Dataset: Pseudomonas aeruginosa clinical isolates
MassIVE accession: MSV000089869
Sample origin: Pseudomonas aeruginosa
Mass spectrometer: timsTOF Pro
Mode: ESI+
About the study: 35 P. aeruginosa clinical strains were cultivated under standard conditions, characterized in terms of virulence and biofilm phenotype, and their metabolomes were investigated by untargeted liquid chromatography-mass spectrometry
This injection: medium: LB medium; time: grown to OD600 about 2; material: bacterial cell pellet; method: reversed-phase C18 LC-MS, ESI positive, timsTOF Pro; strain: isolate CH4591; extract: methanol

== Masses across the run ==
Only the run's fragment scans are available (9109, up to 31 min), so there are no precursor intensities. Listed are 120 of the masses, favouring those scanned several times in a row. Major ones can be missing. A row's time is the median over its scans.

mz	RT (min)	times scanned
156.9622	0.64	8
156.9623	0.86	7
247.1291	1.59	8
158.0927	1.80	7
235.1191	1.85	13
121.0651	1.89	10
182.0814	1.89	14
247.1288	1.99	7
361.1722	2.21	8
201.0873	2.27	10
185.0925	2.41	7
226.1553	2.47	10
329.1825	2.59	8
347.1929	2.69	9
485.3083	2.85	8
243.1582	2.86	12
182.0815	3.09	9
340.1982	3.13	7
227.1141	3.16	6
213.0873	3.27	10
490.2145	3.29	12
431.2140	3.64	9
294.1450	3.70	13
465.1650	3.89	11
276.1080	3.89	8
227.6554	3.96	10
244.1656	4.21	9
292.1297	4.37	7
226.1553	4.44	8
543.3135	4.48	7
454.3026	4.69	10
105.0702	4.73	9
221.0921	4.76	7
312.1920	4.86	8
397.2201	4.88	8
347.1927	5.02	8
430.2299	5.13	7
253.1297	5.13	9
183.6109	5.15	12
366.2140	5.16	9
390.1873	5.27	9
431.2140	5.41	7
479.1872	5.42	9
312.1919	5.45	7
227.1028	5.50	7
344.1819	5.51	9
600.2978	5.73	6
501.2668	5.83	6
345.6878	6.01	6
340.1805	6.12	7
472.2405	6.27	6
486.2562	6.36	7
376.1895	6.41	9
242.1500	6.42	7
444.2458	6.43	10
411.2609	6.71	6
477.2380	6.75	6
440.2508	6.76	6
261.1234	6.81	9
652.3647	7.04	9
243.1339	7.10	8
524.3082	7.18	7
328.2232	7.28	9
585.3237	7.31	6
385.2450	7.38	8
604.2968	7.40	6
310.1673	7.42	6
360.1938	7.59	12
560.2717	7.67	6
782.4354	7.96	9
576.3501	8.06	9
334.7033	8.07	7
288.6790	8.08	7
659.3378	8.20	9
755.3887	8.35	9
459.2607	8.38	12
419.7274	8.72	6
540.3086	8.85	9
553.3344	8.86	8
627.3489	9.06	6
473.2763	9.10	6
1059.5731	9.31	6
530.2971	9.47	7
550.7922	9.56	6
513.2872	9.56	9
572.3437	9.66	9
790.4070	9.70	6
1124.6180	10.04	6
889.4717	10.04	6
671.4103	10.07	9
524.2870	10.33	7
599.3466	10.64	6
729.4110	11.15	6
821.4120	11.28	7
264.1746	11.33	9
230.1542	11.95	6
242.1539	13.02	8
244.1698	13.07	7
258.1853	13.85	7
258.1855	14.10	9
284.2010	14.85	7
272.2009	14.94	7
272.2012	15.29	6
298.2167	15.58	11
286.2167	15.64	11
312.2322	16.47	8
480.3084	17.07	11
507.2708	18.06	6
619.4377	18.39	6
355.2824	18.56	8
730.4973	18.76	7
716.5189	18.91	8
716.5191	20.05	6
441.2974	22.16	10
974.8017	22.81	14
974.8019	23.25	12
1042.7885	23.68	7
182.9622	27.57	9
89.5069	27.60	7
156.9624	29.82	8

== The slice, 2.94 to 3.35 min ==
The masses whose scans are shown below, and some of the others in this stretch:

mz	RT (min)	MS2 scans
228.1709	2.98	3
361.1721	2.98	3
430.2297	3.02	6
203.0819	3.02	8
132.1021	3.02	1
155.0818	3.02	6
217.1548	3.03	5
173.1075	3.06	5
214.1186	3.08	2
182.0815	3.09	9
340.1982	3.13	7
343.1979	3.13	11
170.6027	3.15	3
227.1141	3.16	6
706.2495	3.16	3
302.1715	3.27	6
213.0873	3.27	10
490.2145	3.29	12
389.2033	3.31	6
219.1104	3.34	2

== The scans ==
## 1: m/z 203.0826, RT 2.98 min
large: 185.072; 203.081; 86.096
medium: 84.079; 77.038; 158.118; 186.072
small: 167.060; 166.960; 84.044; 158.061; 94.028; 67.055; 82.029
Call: Tentatively Vasicinone, O=c1c2ccccc2nc2n1CCC2O (C11H10N2O2, [M+H]+). A better scan would help confirm this.
Structure candidates for C11H10N2O2 [M+H]+, most likely first: Vasicinone, O=c1c2ccccc2nc2n1CCC2O 0.55; not listed 0.45
Peaks: 203.081 = precursor; 185.072 = C11H9N2O+ (H2O lost); 158.061 = C10H8NO+ (CH3NO lost); 84.044 = C4H6NO+ (C7H5NO lost); 82.029 = C4H4NO+ (C7H7NO lost); 77.038 = C6H5+ (C5H6N2O2 lost)

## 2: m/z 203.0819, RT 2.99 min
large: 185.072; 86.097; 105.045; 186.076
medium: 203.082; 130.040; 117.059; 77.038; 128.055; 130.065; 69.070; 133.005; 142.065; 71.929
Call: Tentatively Vasicinone, O=c1c2ccccc2nc2n1CCC2O (C11H10N2O2, [M+H]+).

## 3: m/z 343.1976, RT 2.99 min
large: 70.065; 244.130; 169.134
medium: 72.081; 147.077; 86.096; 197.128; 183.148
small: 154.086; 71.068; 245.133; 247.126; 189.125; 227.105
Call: [M+H]+ of C15H26N4O5; a weak lead is Val-Pro-Gln, CC(C)C(N)C(=O)N1CCCC1C(=O)NC(CCC(N)=O)C(=O)O or something close to it. Class: Carboxylic acids and derivatives.
Peaks: 244.130 = C10H18N3O4+ (C5H9NO lost); 169.134 = C9H17N2O+ (C6H10N2O4 lost); 154.086 = C8H12NO2+ (C7H15N3O3 lost); 147.077 = C5H11N2O3+ (C10H16N2O2 lost); 86.096 = C5H12N+; 72.081 = C4H10N+; 70.065 = C4H8N+

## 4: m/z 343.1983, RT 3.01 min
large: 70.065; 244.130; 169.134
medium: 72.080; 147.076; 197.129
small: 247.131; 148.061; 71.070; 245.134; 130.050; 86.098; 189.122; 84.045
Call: [M+H]+ of C15H26N4O5; a weak lead is Val-Pro-Gln, CC(C)C(N)C(=O)N1CCCC1C(=O)NC(CCC(N)=O)C(=O)O or something close to it. Class: Carboxylic acids and derivatives.
Peaks: 244.130 = C10H18N3O4+ (C5H9NO lost); 197.129 = C10H17N2O2+ (C5H10N2O3 lost); 169.134 = C9H17N2O+ (C6H10N2O4 lost); 148.061 = C5H10NO4+ (C10H17N3O lost); 147.076 = C5H11N2O3+ (C10H16N2O2 lost); 130.050 = C5H8NO3+; 72.080 = C4H10N+; 70.065 = C4H8N+

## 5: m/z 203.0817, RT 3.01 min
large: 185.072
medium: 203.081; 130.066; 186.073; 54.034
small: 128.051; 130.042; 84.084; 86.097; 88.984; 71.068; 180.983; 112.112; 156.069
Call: Tentatively Vasicinone, O=c1c2ccccc2nc2n1CCC2O (C11H10N2O2, [M+H]+). Class: Diazanaphthalenes.
Structure candidates for C11H10N2O2 [M+H]+, most likely first: Vasicinone, O=c1c2ccccc2nc2n1CCC2O 0.58; not listed 0.42
Peaks: 203.081 = precursor; 185.072 = C11H9N2O+ (H2O lost); 130.066 = C9H8N+ (C2H3NO2 lost); 54.034 = C3H4N+ (C8H7NO2 lost)

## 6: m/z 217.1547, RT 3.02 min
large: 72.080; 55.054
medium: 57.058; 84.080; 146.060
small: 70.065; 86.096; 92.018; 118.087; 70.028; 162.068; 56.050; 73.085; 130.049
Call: Likely formula C10H20N2O3 ([M+H]+, ion C10H21N2O3+). Class: Carboxylic acids and derivatives. A better scan would help confirm this.
Structure candidates for C10H20N2O3 [M+H]+, most likely first: Valylvaline, CC(C)C(N)C(=O)NC(C(=O)O)C(C)C 0.22; not listed 0.78
Peaks: 118.087 = C5H12NO2+ (C5H9NO lost); 86.096 = C5H12N+ (C5H9NO3 lost); 84.080 = C5H10N+ (C5H11NO3 lost); 72.080 = C4H10N+ (C6H11NO3 lost); 70.065 = C4H8N+ (C6H13NO3 lost); 70.028 = C3H4NO+ (C7H17NO2 lost); 56.050 = C3H6N+ (C7H15NO3 lost); 55.054 = C4H7+ (C6H14N2O3 lost)

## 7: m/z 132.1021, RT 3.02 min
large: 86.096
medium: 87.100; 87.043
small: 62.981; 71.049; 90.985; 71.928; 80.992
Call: Likely Isoleucine, CCC(C)C(N)C(=O)O or a close isomer (C6H13NO2, [M+H]+). Class: Carboxylic acids and derivatives. A better scan would help confirm this.
Peaks: 86.096 = C5H12N+ (CH2O2 lost); 71.049 = C4H7O+ (C2H7NO lost)

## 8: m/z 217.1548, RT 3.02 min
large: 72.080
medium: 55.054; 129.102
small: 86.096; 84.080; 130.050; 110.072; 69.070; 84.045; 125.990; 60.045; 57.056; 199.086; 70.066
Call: Likely formula C10H20N2O3 ([M+H]+, ion C10H21N2O3+). Class: Carboxylic acids and derivatives. A better scan would help confirm this.
Structure candidates for C10H20N2O3 [M+H]+, most likely first: Valylvaline, CC(C)C(N)C(=O)NC(C(=O)O)C(C)C 0.16; 2-(2-aminopentanoylamino)-3-methylbutanoic acid, CCCC(N)C(=O)NC(C(=O)O)C(C)C 0.03; not listed 0.81
Peaks: 130.050 = C5H8NO3+ (C5H13N lost); 129.102 = C6H13N2O+ (C4H8O2 lost); 86.096 = C5H12N+ (C5H9NO3 lost); 84.045 = C4H6NO+ (C6H15NO2 lost); 72.080 = C4H10N+ (C6H11NO3 lost); 69.070 = C5H9+ (C5H12N2O3 lost); 60.045 = C2H6NO+ (C8H15NO2 lost); 55.054 = C4H7+ (C6H14N2O3 lost)

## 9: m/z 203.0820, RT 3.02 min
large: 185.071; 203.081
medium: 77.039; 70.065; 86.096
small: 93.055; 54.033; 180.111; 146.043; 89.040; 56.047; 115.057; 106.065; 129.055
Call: Tentatively Vasicinone, O=c1c2ccccc2nc2n1CCC2O (C11H10N2O2, [M+H]+).
Structure candidates for C11H10N2O2 [M+H]+, most likely first: Vasicinone, O=c1c2ccccc2nc2n1CCC2O 0.58; not listed 0.42
Peaks: 203.081 = precursor; 185.071 = C11H9N2O+ (H2O lost); 106.065 = C7H8N+ (C4H3NO2 lost); 77.039 = C6H5+ (C5H6N2O2 lost)

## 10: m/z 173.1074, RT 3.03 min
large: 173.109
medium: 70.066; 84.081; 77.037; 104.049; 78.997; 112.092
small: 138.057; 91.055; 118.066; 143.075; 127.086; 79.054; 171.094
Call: Ion formula probably C11H13N2+.

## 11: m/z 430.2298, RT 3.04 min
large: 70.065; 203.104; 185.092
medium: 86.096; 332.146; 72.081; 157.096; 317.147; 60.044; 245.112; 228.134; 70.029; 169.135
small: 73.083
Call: Likely formula C18H31N5O7 ([M+H]+, ion C18H32N5O7+).
Peaks: 332.146 = C13H22N3O7+ (C5H10N2 lost); 317.147 = C12H21N4O6+ (C6H11NO lost); 245.112 = C8H15N5O4+•; 228.134 = C10H18N3O3+; 185.092 = C8H13N2O3+; 86.096 = C5H12N+; 72.081 = C4H10N+; 70.065 = C4H8N+; 70.029 = C3H4NO+; 60.044 = C2H6NO+

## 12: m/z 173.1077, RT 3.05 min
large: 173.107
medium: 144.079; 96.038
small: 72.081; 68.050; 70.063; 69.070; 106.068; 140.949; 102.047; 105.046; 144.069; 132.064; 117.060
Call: Ion formula probably C11H13N2+. A better scan would help confirm this.

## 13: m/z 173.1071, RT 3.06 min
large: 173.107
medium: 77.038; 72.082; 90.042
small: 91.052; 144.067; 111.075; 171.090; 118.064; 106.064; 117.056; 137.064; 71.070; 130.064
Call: Ion formula probably C11H13N2+.

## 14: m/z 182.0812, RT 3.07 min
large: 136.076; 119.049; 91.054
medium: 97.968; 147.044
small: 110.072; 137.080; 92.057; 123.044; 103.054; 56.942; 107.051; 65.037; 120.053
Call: Tentatively Tyrosine, NC(Cc1ccc(O)cc1)C(=O)O (C9H11NO3, [M+H]+). Class: Carboxylic acids and derivatives.
Structure candidates for C9H11NO3 [M+H]+, most likely first: Tyrosine, NC(Cc1ccc(O)cc1)C(=O)O 0.52; o-Tyrosine, NC(Cc1ccccc1O)C(=O)O 0.27; not listed 0.21
Peaks: 147.044 = C9H7O2+ (H2O + NH3 lost); 136.076 = C8H10NO+ (CH2O2 lost); 123.044 = C7H7O2+ (C2H5NO lost); 119.049 = C8H7O+ (CH5NO2 lost); 103.054 = C8H7+ (CH5NO3 lost); 91.054 = C7H7+ (C2H5NO3 lost)

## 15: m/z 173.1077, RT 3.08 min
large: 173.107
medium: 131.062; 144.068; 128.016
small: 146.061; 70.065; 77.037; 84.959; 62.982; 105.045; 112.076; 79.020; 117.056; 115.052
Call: Composition C11H13N2+; not identified further. A better scan would help confirm this.

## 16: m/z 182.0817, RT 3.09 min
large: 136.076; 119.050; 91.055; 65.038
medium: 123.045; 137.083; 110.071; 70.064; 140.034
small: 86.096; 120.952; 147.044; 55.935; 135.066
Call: [M+H]+ of C9H11NO3, probably Tyrosine, NC(Cc1ccc(O)cc1)C(=O)O. Class: Carboxylic acids and derivatives. A better scan would help confirm this.
Structure candidates for C9H11NO3 [M+H]+, most likely first: Tyrosine, NC(Cc1ccc(O)cc1)C(=O)O 0.84; not listed 0.16
Peaks: 147.044 = C9H7O2+ (H2O + NH3 lost); 140.034 = C6H6NO3+ (C3H6 lost); 136.076 = C8H10NO+ tyrosine immonium; 119.050 = C8H7O+ (CH5NO2 lost); 91.055 = C7H7+ benzyl/tropylium; 65.038 = C5H5+ (C4H7NO3 lost)

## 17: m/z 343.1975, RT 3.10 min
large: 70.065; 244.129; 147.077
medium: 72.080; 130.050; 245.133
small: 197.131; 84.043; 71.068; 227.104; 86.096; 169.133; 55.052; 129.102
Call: [M+H]+ of C15H26N4O5; a weak lead is Val-Pro-Gln, CC(C)C(N)C(=O)N1CCCC1C(=O)NC(CCC(N)=O)C(=O)O or something close to it. Class: Carboxylic acids and derivatives.
Peaks: 244.129 = C10H18N3O4+ (C5H9NO lost); 227.104 = C10H15N2O4+ (C5H12N2O lost); 169.133 = C9H17N2O+ (C6H10N2O4 lost); 147.077 = C5H11N2O3+ (C10H16N2O2 lost); 130.050 = C5H8NO3+; 129.102 = C6H13N2O+; 86.096 = C5H12N+; 72.080 = C4H10N+; 70.065 = C4H8N+

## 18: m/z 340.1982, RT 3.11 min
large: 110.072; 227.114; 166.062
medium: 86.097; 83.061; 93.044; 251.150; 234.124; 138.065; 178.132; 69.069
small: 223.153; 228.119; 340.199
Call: [M+H]+ of C15H25N5O4; a weak lead is CCC(C)C(N)C(=O)NC(Cc1cnc[nH]1)C(=O)NC(C)C(=O)O or something close to it. Class: Polypeptides.
Structure candidates for C15H25N5O4 [M+H]+, most likely first: CCC(C)C(N)C(=O)NC(Cc1cnc[nH]1)C(=O)NC(C)C(=O)O 0.46; CC(C)CC(N)C(=O)NC(Cc1cnc[nH]1)C(=O)NC(C)C(=O)O 0.04; not listed 0.50
Peaks: 340.199 = precursor; 234.124 = C12H16N3O2+ (C3H10N2O2 lost); 227.114 = C9H15N4O3+ (C6H11NO lost); 166.062 = C7H8N3O2+ (C8H18N2O2 lost); 110.072 = C5H8N3+; 93.044 = C5H5N2+; 86.097 = C5H12N+; 83.061 = C4H7N2+; 69.069 = C5H9+

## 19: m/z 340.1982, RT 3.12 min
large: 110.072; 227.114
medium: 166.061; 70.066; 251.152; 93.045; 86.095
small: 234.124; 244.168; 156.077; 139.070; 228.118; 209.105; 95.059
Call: [M+H]+ of C15H25N5O4; a weak lead is CCC(C)C(N)C(=O)NC(Cc1cnc[nH]1)C(=O)NC(C)C(=O)O or something close to it. Class: Polypeptides.
Structure candidates for C15H25N5O4 [M+H]+, most likely first: CCC(C)C(N)C(=O)NC(Cc1cnc[nH]1)C(=O)NC(C)C(=O)O 0.46; CC(C)CC(N)C(=O)NC(Cc1cnc[nH]1)C(=O)NC(C)C(=O)O 0.04; not listed 0.50
Peaks: 234.124 = C12H16N3O2+ (C3H10N2O2 lost); 227.114 = C9H15N4O3+ (C6H11NO lost); 166.061 = C7H8N3O2+ (C8H18N2O2 lost); 156.077 = C6H10N3O2+ (C9H16N2O2 lost); 110.072 = C5H8N3+; 93.045 = C5H5N2+; 70.066 = C4H8N+

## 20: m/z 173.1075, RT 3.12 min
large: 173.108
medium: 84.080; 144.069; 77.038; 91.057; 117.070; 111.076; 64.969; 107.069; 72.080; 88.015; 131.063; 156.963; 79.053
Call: Ion formula probably C11H13N2+.

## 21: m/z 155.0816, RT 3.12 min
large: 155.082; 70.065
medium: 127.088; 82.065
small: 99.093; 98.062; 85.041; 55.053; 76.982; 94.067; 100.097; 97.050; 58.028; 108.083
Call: Likely Cyclo-prolylglycine, O=C1NCC(=O)N2CCCC12 or a close isomer (C7H10N2O2, [M+H]+). Class: Carboxylic acids and derivatives. A better scan would help confirm this.
Peaks: 155.082 = precursor; 99.093 = C5H11N2+ (C2O2 lost); 85.041 = C3H5N2O+ (C4H6O lost); 82.065 = C5H8N+ (C2H3NO2 lost); 70.065 = C4H8N+ (C3H3NO2 lost)

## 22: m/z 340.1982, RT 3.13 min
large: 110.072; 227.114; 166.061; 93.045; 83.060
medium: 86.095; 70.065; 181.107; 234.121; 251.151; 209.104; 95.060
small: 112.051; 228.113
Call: [M+H]+ of C15H25N5O4; a weak lead is CCC(C)C(N)C(=O)NC(Cc1cnc[nH]1)C(=O)NC(C)C(=O)O or something close to it. Class: Polypeptides.
Structure candidates for C15H25N5O4 [M+H]+, most likely first: CCC(C)C(N)C(=O)NC(Cc1cnc[nH]1)C(=O)NC(C)C(=O)O 0.46; CC(C)CC(N)C(=O)NC(Cc1cnc[nH]1)C(=O)NC(C)C(=O)O 0.04; not listed 0.50
Peaks: 251.151 = C12H19N4O2+ (C3H7NO2 lost); 234.121 = C7H16N5O4+ (C8H10 lost); 228.113 = C13H14N3O+; 227.114 = C9H15N4O3+ (C6H11NO lost); 209.104 = C9H13N4O2+ (C6H13NO2 lost); 166.061 = C7H8N3O2+ (C8H18N2O2 lost); 112.051 = C4H6N3O+; 110.072 = C5H8N3+; 95.060 = C5H7N2+; 93.045 = C5H5N2+; 83.060 = C4H7N2+; 70.065 = C4H8N+

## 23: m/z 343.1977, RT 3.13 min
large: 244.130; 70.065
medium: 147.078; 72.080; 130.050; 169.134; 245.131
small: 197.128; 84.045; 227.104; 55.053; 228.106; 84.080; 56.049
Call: [M+H]+ of C15H26N4O5; a weak lead is Val-Pro-Gln, CC(C)C(N)C(=O)N1CCCC1C(=O)NC(CCC(N)=O)C(=O)O or something close to it. Class: Carboxylic acids and derivatives.
Peaks: 244.130 = C10H18N3O4+ (C5H9NO lost); 227.104 = C10H15N2O4+ (C5H12N2O lost); 197.128 = C10H17N2O2+ (C5H10N2O3 lost); 169.134 = C9H17N2O+ (C6H10N2O4 lost); 147.078 = C5H11N2O3+ (C10H16N2O2 lost); 130.050 = C5H8NO3+; 84.045 = C4H6NO+; 72.080 = C4H10N+; 70.065 = C4H8N+

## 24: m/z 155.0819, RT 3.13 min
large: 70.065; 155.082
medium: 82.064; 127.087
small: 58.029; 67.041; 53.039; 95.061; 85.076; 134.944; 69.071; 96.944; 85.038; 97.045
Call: Likely Cyclo-prolylglycine, O=C1NCC(=O)N2CCCC12 or a close isomer (C7H10N2O2, [M+H]+). Class: Carboxylic acids and derivatives. A better scan would help confirm this.
Peaks: 155.082 = precursor; 127.087 = C6H11N2O+ (CO lost); 95.061 = C5H7N2+ (C2H4O2 lost); 85.076 = C4H9N2+ (C3H2O2 lost); 82.064 = C5H8N+ (C2H3NO2 lost); 70.065 = C4H8N+ (C3H3NO2 lost); 58.029 = C2H4NO+ (C5H7NO lost); 53.039 = C4H5+ (C3H6N2O2 lost)

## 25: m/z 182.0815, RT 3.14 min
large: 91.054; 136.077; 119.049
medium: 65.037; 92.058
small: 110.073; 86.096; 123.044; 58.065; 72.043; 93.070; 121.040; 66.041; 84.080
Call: Tentatively Tyrosine, NC(Cc1ccc(O)cc1)C(=O)O (C9H11NO3, [M+H]+). Class: Carboxylic acids and derivatives.
Structure candidates for C9H11NO3 [M+H]+, most likely first: Tyrosine, NC(Cc1ccc(O)cc1)C(=O)O 0.52; o-Tyrosine, NC(Cc1ccccc1O)C(=O)O 0.27; not listed 0.21
Peaks: 136.077 = C8H10NO+ (CH2O2 lost); 123.044 = C7H7O2+ (C2H5NO lost); 119.049 = C8H7O+ (CH5NO2 lost); 93.070 = C7H9+ (C2H3NO3 lost); 91.054 = C7H7+ (C2H5NO3 lost); 84.080 = C5H10N+ (C4H2O3 lost); 58.065 = C3H8N+ (C6H4O3 lost)

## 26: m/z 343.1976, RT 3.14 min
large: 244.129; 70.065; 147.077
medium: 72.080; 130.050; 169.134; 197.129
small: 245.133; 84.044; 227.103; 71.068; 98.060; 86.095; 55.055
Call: [M+H]+ of C15H26N4O5; a weak lead is Val-Pro-Gln, CC(C)C(N)C(=O)N1CCCC1C(=O)NC(CCC(N)=O)C(=O)O or something close to it. Class: Carboxylic acids and derivatives.
Peaks: 244.129 = C10H18N3O4+ (C5H9NO lost); 227.103 = C10H15N2O4+ (C5H12N2O lost); 197.129 = C10H17N2O2+ (C5H10N2O3 lost); 169.134 = C9H17N2O+ (C6H10N2O4 lost); 147.077 = C5H11N2O3+ (C10H16N2O2 lost); 130.050 = C5H8NO3+; 70.065 = C4H8N+

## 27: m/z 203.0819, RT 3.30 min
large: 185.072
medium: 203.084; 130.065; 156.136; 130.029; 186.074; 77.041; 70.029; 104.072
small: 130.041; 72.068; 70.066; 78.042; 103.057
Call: Likely formula C11H10N2O2 ([M+H]+, ion C11H11N2O2+).
Structure candidates for C11H10N2O2 [M+H]+, most likely first: Vasicinone, O=c1c2ccccc2nc2n1CCC2O 0.35; 3-[(E)-hydroxyiminomethyl]-6-methyl-1H-quinolin-2-one, Cc1ccc2[nH]c(=O)c(C=NO)cc2c1 0.04; not listed 0.61
Peaks: 185.072 = C11H9N2O+ (H2O lost); 130.065 = C9H8N+ (C2H3NO2 lost); 70.029 = C3H4NO+ (C8H7NO lost)

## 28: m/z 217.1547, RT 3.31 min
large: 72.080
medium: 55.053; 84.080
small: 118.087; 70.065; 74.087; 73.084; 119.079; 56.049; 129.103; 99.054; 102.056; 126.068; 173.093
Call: Likely formula C10H20N2O3 ([M+H]+, ion C10H21N2O3+). Class: Carboxylic acids and derivatives.
Structure candidates for C10H20N2O3 [M+H]+, most likely first: Valylvaline, CC(C)C(N)C(=O)NC(C(=O)O)C(C)C 0.18; 2-(2-aminopentanoylamino)-3-methylbutanoic acid, CCCC(N)C(=O)NC(C(=O)O)C(C)C 0.04; not listed 0.78
Peaks: 118.087 = C5H12NO2+ (C5H9NO lost); 84.080 = C5H10N+ (C5H11NO3 lost); 72.080 = C4H10N+ (C6H11NO3 lost); 70.065 = C4H8N+ (C6H13NO3 lost)

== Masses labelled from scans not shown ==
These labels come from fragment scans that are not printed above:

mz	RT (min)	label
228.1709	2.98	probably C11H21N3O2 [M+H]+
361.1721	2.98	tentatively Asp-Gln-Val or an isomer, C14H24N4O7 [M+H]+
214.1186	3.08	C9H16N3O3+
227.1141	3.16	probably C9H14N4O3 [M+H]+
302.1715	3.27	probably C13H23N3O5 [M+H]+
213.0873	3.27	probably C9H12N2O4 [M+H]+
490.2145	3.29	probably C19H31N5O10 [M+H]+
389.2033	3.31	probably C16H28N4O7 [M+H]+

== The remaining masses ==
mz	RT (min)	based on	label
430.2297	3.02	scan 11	probably C18H31N5O7 [M+H]+
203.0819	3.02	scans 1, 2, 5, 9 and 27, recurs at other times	tentatively Vasicinone, C11H10N2O2 [M+H]+ (perhaps background, or a peak's tail)
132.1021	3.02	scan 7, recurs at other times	likely Isoleucine or an isomer, C6H13NO2 [M+H]+ (perhaps background, or a peak's tail)
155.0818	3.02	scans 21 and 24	likely Cyclo-prolylglycine or an isomer, C7H10N2O2 [M+H]+
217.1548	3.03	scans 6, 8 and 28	probably C10H20N2O3 [M+H]+
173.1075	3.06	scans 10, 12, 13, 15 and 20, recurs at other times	tentatively C11H13N2+ (perhaps background, or a peak's tail)
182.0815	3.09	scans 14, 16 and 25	likely Tyrosine, C9H11NO3 [M+H]+
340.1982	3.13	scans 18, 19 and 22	tentatively CCC(C)C(N)C(=O)NC(Cc1cnc[nH]1)C(=O)NC(C)C(=O)O or an isomer, C15H25N5O4 [M+H]+
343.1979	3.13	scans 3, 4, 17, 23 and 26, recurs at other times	tentatively Val-Pro-Gln or an isomer, C15H26N4O5 [M+H]+ (perhaps background, or a peak's tail)
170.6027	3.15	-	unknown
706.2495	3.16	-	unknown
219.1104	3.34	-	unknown